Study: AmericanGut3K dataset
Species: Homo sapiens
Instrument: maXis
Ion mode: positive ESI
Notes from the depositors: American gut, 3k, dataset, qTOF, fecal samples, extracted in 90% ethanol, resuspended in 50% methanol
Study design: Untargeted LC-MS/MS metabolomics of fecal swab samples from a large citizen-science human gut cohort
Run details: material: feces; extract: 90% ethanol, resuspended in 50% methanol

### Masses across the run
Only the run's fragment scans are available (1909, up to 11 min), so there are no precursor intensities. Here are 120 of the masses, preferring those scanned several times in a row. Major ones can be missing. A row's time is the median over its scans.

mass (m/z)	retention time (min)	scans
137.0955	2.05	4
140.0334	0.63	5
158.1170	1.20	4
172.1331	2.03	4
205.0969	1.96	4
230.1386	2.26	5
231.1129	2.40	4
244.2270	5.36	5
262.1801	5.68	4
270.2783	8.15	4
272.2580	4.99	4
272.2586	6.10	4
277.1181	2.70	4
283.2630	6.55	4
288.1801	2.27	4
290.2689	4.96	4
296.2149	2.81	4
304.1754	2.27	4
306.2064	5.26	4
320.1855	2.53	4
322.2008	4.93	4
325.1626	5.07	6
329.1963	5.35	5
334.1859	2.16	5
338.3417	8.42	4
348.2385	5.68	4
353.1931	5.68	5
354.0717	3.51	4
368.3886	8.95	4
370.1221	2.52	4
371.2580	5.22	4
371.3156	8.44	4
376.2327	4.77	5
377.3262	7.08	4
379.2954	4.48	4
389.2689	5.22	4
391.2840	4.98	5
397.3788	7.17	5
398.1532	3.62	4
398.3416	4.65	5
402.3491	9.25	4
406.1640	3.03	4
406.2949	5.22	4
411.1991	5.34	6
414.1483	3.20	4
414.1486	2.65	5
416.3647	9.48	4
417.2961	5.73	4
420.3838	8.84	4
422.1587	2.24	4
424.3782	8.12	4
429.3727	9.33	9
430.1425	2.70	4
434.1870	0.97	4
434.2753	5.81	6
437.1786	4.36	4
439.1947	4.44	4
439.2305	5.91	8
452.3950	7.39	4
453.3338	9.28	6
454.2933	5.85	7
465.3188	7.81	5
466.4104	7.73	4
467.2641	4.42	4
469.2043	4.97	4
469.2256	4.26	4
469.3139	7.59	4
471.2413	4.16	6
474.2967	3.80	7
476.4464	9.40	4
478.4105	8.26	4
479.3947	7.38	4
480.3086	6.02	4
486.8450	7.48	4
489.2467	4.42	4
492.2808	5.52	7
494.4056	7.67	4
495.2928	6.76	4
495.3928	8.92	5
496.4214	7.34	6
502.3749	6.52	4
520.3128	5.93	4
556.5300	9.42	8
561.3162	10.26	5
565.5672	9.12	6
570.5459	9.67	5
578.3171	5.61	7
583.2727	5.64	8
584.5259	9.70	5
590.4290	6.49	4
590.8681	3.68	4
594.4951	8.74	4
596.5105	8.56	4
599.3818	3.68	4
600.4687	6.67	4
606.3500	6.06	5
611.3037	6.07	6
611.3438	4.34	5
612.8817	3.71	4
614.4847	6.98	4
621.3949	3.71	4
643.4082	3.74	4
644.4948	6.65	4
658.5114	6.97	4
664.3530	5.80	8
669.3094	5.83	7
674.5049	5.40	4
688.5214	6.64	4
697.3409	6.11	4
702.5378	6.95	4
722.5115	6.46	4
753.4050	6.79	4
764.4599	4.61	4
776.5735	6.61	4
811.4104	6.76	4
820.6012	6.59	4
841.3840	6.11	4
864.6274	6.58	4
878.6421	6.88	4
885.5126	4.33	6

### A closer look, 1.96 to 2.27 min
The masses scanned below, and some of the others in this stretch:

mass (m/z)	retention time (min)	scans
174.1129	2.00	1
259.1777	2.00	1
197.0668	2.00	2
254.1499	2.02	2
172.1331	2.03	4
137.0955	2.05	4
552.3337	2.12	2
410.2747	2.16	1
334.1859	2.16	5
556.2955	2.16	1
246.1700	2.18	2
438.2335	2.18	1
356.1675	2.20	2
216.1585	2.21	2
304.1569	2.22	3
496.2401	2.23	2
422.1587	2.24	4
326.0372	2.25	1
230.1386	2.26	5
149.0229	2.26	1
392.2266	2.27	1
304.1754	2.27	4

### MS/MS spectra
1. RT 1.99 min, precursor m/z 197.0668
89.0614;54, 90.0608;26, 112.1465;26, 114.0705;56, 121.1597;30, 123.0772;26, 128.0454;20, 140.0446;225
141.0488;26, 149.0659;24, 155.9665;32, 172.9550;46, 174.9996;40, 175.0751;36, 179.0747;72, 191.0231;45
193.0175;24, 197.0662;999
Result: C7H9N4O3+; most likely C7H8N4O3 as [M+H]+. No structure assigned.

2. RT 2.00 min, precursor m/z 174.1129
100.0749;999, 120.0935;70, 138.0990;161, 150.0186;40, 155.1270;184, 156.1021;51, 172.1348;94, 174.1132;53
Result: C8H16NO3+; most likely C8H15NO3 as [M+H]+. No structure assigned. This scan alone may not settle the call.
Assigned peaks: m/z 100.0749 C5H10NO+ (C3H6O2 lost); m/z 156.1021 C8H14NO2+ (H2O lost); m/z 174.1132 C8H16NO3+ precursor

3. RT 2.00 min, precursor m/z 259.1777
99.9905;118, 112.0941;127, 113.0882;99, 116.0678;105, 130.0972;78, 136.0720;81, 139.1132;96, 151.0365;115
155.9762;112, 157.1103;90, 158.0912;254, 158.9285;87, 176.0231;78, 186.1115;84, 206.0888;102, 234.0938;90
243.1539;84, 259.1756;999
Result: Ion formula probably C11H23N4O3+. This scan alone may not settle the call.

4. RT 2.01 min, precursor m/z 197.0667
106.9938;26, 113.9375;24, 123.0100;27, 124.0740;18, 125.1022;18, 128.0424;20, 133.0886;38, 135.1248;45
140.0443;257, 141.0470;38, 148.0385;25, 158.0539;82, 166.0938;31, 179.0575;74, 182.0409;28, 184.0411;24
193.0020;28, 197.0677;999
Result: Tentatively 1,7-dimethyluric acid, Cn1c(=O)[nH]c2[nH]c(=O)n(C)c2c1=O (C7H8N4O3, [M+H]+).

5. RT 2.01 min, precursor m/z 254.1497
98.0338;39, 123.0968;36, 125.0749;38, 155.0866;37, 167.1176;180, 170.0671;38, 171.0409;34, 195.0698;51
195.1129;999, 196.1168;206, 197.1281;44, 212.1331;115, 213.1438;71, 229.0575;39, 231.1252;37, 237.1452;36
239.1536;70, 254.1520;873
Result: Tentative formulas, best first: C12H20N3O3+ 0.12. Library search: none.

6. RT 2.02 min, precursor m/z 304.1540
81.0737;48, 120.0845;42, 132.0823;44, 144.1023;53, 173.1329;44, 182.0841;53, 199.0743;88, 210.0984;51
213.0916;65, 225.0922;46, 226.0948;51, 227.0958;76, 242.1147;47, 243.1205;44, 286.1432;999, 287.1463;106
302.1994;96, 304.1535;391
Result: C17H22NO4+; most likely C17H21NO4 as [M+H]+. No structure assigned.
Chance of each structure for C17H21NO4 [M+H]+: Hydromorphinol, CN1CCC23c4c5ccc(O)c4OC2C(O)CCC3(O)C1C5 (0.49); nor-6-Oxycodol, COc1ccc2c3c1OC1C(O)CCC4(O)C(C2)NCCC314 (0.10); other (0.41)
Assigned peaks: m/z 144.1023 C7H14NO2+; m/z 173.1329 C13H17+; m/z 199.0743 C13H11O2+; m/z 213.0916 C14H13O2+ (C3H9NO2 lost); m/z 286.1432 C17H20NO3+ (H2O lost); m/z 304.1535 C17H22NO4+ precursor

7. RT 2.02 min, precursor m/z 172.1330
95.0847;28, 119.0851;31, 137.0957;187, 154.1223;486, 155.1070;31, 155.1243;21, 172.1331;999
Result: Neutral formula C9H17NO2 ([M+H]+); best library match gabapentin, SMILES NCC1(CC(=O)O)CCCCC1. Compound class: Organic acids and derivatives > Carboxylic acids and derivatives.
Assigned peaks: m/z 95.0847 C7H11+ (C2H7NO2 lost); m/z 119.0851 C9H11+ (2 H2O + NH3 lost); m/z 137.0957 C9H13O+ (H2O + NH3 lost); m/z 154.1223 C9H16NO+ (H2O lost); m/z 155.1070 C9H15O2+ (NH3 lost); m/z 172.1331 C9H18NO2+ precursor

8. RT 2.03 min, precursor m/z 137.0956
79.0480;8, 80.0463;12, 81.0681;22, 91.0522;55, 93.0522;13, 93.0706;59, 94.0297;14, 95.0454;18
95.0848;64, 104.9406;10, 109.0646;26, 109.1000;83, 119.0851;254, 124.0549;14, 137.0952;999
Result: Ion formula C9H13O+; adduct and structure open. Possibly formed in the source.
Assigned peaks: m/z 93.0706 C7H9+ (C2H4O lost); m/z 95.0848 C7H11+ (C2H2O lost); m/z 109.0646 C7H9O+ (C2H4 lost); m/z 109.1000 C8H13+ (CO lost); m/z 119.0851 C9H11+ (H2O lost); m/z 137.0952 C9H13O+ precursor

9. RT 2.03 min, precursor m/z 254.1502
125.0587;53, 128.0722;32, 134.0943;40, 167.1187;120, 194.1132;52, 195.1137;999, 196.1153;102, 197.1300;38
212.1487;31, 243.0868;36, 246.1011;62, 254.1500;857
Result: Ion formula C12H20N3O3+; adduct and structure open. This scan alone may not settle the call.

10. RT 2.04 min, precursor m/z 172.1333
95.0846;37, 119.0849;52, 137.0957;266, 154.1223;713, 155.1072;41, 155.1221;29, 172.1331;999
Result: Putatively gabapentin (C9H17NO2, [M+H]+): NCC1(CC(=O)O)CCCCC1. Compound class: Organic acids and derivatives > Carboxylic acids and derivatives.
Assigned peaks: m/z 95.0846 C7H11+ (C2H7NO2 lost); m/z 119.0849 C9H11+ (2 H2O + NH3 lost); m/z 137.0957 C9H13O+ (H2O + NH3 lost); m/z 154.1223 C9H16NO+ (H2O lost); m/z 155.1072 C9H15O2+ (NH3 lost); m/z 172.1331 C9H18NO2+ precursor

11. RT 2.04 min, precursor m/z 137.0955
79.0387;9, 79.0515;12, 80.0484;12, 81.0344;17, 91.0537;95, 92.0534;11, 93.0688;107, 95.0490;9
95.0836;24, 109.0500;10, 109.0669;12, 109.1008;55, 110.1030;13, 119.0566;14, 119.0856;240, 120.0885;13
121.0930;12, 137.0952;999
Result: C9H13O+; most likely C9H12O as [M+H]+. No structure assigned. This scan alone may not settle the call.
Assigned peaks: m/z 91.0537 C7H7+ (C2H6O lost); m/z 93.0688 C7H9+ (C2H4O lost); m/z 109.1008 C8H13+ (CO lost); m/z 119.0856 C9H11+ (H2O lost); m/z 137.0952 C9H13O+ precursor

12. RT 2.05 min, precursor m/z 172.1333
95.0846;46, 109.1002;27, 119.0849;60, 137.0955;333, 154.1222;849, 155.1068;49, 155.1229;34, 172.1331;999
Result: gabapentin, C9H17NO2, [M+H]+, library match (level 2). SMILES NCC1(CC(=O)O)CCCCC1. (Organic acids and derivatives / Carboxylic acids and derivatives).
Assigned peaks: m/z 95.0846 C7H11+ (C2H7NO2 lost); m/z 109.1002 C8H13+ (CH5NO2 lost); m/z 119.0849 C9H11+ (2 H2O + NH3 lost); m/z 137.0955 C9H13O+ (H2O + NH3 lost); m/z 154.1222 C9H16NO+ (H2O lost); m/z 155.1068 C9H15O2+ (NH3 lost); m/z 172.1331 C9H18NO2+ precursor

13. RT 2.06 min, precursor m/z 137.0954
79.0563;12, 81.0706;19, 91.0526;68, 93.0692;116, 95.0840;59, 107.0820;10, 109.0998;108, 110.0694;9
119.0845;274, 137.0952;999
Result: Ion formula C9H13O+; adduct and structure open. Possibly formed in the source.
Assigned peaks: m/z 81.0706 C6H9+ (C3H4O lost); m/z 93.0692 C7H9+ (C2H4O lost); m/z 119.0845 C9H11+ (H2O lost); m/z 137.0952 C9H13O+ precursor

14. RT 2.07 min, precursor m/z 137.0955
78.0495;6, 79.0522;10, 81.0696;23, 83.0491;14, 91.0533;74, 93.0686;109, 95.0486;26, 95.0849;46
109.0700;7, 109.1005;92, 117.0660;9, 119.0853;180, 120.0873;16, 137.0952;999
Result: Ion formula C9H13O+; adduct and structure open. Possibly formed in the source.
Assigned peaks: m/z 81.0696 C6H9+ (C3H4O lost); m/z 83.0491 C5H7O+ (C4H6 lost); m/z 91.0533 C7H7+ (C2H6O lost); m/z 95.0486 C6H7O+ (C3H6 lost); m/z 95.0849 C7H11+ (C2H2O lost); m/z 109.1005 C8H13+ (CO lost); m/z 119.0853 C9H11+ (H2O lost); m/z 137.0952 C9H13O+ precursor

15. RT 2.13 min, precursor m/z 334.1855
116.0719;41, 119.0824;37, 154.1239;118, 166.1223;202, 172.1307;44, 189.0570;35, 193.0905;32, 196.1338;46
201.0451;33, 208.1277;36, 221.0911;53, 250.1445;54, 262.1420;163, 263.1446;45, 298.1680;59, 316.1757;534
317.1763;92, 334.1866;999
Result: Neutral losses: H2O to 316.1757. Tentative formulas, best first: C15H28NO7+ 0.91. The first would be C15H27NO7 as [M+H]+. Under C15H28NO7+: fragments: 316.1757 C15H26NO6+, 262.1420 C15H20NO3+, 250.1445 C14H20NO3+, 196.1338 C11H18NO2+, 166.1223 C10H16NO+. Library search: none.

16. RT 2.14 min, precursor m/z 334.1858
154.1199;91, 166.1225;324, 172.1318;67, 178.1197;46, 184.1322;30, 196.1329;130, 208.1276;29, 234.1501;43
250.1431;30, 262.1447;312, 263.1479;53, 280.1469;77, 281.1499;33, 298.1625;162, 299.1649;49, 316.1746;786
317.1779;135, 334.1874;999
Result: C15H28NO7+; most likely C15H27NO7 as [M+H]+. No structure assigned.
Assigned peaks: m/z 166.1225 C10H16NO+; m/z 172.1318 C9H18NO2+; m/z 196.1329 C11H18NO2+; m/z 262.1447 C15H20NO3+; m/z 298.1625 C15H24NO5+ (2 H2O lost); m/z 316.1746 C15H26NO6+ (H2O lost); m/z 334.1874 C15H28NO7+ precursor

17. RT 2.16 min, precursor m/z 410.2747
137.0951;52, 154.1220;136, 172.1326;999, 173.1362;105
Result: Tentative formulas, best first: C19H40NO8+ 0.55; C23H40NO3S+ 0.08. Under C19H40NO8+: fragment formulas: 172.1326 C9H18NO2+, 154.1220 C9H16NO+, 137.0951 C9H13O+. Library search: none.

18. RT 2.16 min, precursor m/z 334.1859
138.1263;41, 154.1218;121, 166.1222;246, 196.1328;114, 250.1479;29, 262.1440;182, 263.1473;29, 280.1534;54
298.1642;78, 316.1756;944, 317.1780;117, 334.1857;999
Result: C15H28NO7+; most likely C15H27NO7 as [M+H]+. No structure assigned.
Assigned peaks: m/z 154.1218 C9H16NO+; m/z 166.1222 C10H16NO+; m/z 196.1328 C11H18NO2+; m/z 262.1440 C15H20NO3+; m/z 280.1534 C15H22NO4+ (3 H2O lost); m/z 298.1642 C15H24NO5+ (2 H2O lost); m/z 316.1756 C15H26NO6+ (H2O lost); m/z 334.1857 C15H28NO7+ precursor

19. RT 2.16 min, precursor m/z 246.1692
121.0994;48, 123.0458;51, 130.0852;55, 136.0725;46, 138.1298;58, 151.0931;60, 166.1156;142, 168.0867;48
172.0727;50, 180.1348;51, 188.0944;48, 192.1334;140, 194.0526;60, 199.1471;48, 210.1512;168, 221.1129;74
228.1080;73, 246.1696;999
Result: Ion formula probably C12H24NO4+.

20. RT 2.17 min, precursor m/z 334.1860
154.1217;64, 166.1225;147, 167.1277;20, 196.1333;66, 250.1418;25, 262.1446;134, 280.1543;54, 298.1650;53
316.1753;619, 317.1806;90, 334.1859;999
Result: C15H28NO7+; most likely C15H27NO7 as [M+H]+. No structure assigned.
Assigned peaks: m/z 154.1217 C9H16NO+; m/z 166.1225 C10H16NO+; m/z 196.1333 C11H18NO2+; m/z 250.1418 C14H20NO3+; m/z 262.1446 C15H20NO3+; m/z 280.1543 C15H22NO4+ (3 H2O lost); m/z 298.1650 C15H24NO5+ (2 H2O lost); m/z 316.1753 C15H26NO6+ (H2O lost); m/z 334.1859 C15H28NO7+ precursor

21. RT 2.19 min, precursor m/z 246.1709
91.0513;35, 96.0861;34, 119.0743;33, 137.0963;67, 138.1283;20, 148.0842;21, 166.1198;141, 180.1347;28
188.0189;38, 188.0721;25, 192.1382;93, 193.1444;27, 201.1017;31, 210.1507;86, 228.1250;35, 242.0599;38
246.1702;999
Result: Ion formula C12H24NO4+; adduct and structure open. This scan alone may not settle the call.

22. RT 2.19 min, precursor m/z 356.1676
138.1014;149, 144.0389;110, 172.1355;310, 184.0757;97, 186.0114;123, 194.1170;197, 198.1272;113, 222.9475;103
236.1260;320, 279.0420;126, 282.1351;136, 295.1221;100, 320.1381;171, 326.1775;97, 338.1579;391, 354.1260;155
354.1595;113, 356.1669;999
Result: Appears at about the same time as scan 16, and the two masses fit one molecule, C15H27NO7, as [M+H]+ there and [M+Na]+ here. So this ion is probably C15H27NNaO7+.

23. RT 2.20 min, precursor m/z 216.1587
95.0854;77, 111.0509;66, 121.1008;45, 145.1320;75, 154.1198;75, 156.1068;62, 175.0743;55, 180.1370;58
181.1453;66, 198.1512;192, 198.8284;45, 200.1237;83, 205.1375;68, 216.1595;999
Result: Ion formula probably C11H22NO3+.

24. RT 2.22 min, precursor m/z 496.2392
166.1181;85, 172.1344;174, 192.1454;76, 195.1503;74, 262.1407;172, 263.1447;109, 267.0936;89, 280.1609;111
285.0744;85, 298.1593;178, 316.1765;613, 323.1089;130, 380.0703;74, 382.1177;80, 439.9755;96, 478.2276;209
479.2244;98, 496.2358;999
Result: Ion formula probably C21H38NO12+.

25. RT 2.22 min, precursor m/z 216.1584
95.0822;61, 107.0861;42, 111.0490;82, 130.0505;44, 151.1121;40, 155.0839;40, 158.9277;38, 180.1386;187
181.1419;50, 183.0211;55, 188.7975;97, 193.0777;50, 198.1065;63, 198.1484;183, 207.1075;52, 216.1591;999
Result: Ion formula probably C11H22NO3+.

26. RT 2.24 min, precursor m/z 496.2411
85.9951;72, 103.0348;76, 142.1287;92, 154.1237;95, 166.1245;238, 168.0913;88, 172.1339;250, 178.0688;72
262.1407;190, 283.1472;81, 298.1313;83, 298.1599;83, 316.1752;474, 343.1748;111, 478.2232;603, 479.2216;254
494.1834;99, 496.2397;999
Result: Neutral losses: C6H12O6 to 316.1752, C12H20O10 to 172.1339. By mass alone: 172.1339 C9H18NO2+. No confident formula. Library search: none.

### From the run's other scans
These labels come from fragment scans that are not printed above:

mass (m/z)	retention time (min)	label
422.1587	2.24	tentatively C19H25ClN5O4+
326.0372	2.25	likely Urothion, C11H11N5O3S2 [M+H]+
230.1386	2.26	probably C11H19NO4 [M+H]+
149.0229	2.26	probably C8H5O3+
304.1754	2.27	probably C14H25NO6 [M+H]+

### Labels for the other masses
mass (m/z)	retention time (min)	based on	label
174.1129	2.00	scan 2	probably C8H15NO3 [M+H]+
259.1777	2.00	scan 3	tentatively C11H23N4O3+
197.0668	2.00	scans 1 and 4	tentatively 1,7-dimethyluric acid, C7H8N4O3 [M+H]+
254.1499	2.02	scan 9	probably C12H20N3O3+
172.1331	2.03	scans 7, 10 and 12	putatively gabapentin, C9H17NO2 [M+H]+
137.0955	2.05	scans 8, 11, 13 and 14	probably C9H12O [M+H]+
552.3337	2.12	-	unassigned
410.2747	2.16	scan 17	unassigned
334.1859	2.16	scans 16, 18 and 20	probably C15H27NO7 [M+H]+
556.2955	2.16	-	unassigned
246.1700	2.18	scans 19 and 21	tentatively C12H24NO4+
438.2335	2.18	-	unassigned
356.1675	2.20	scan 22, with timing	probably [M+Na]+ of the molecule that gives 334.1859 (C15H27NO7)
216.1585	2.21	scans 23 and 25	tentatively C11H22NO3+
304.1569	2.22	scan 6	probably C17H21NO4 [M+H]+
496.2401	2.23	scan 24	tentatively C21H38NO12+
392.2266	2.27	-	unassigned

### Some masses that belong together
- At 2.16 min, 2 masses probably come from one molecule, C15H27NO7: 334.1859 [M+H]+ and 356.1675 [M+Na]+.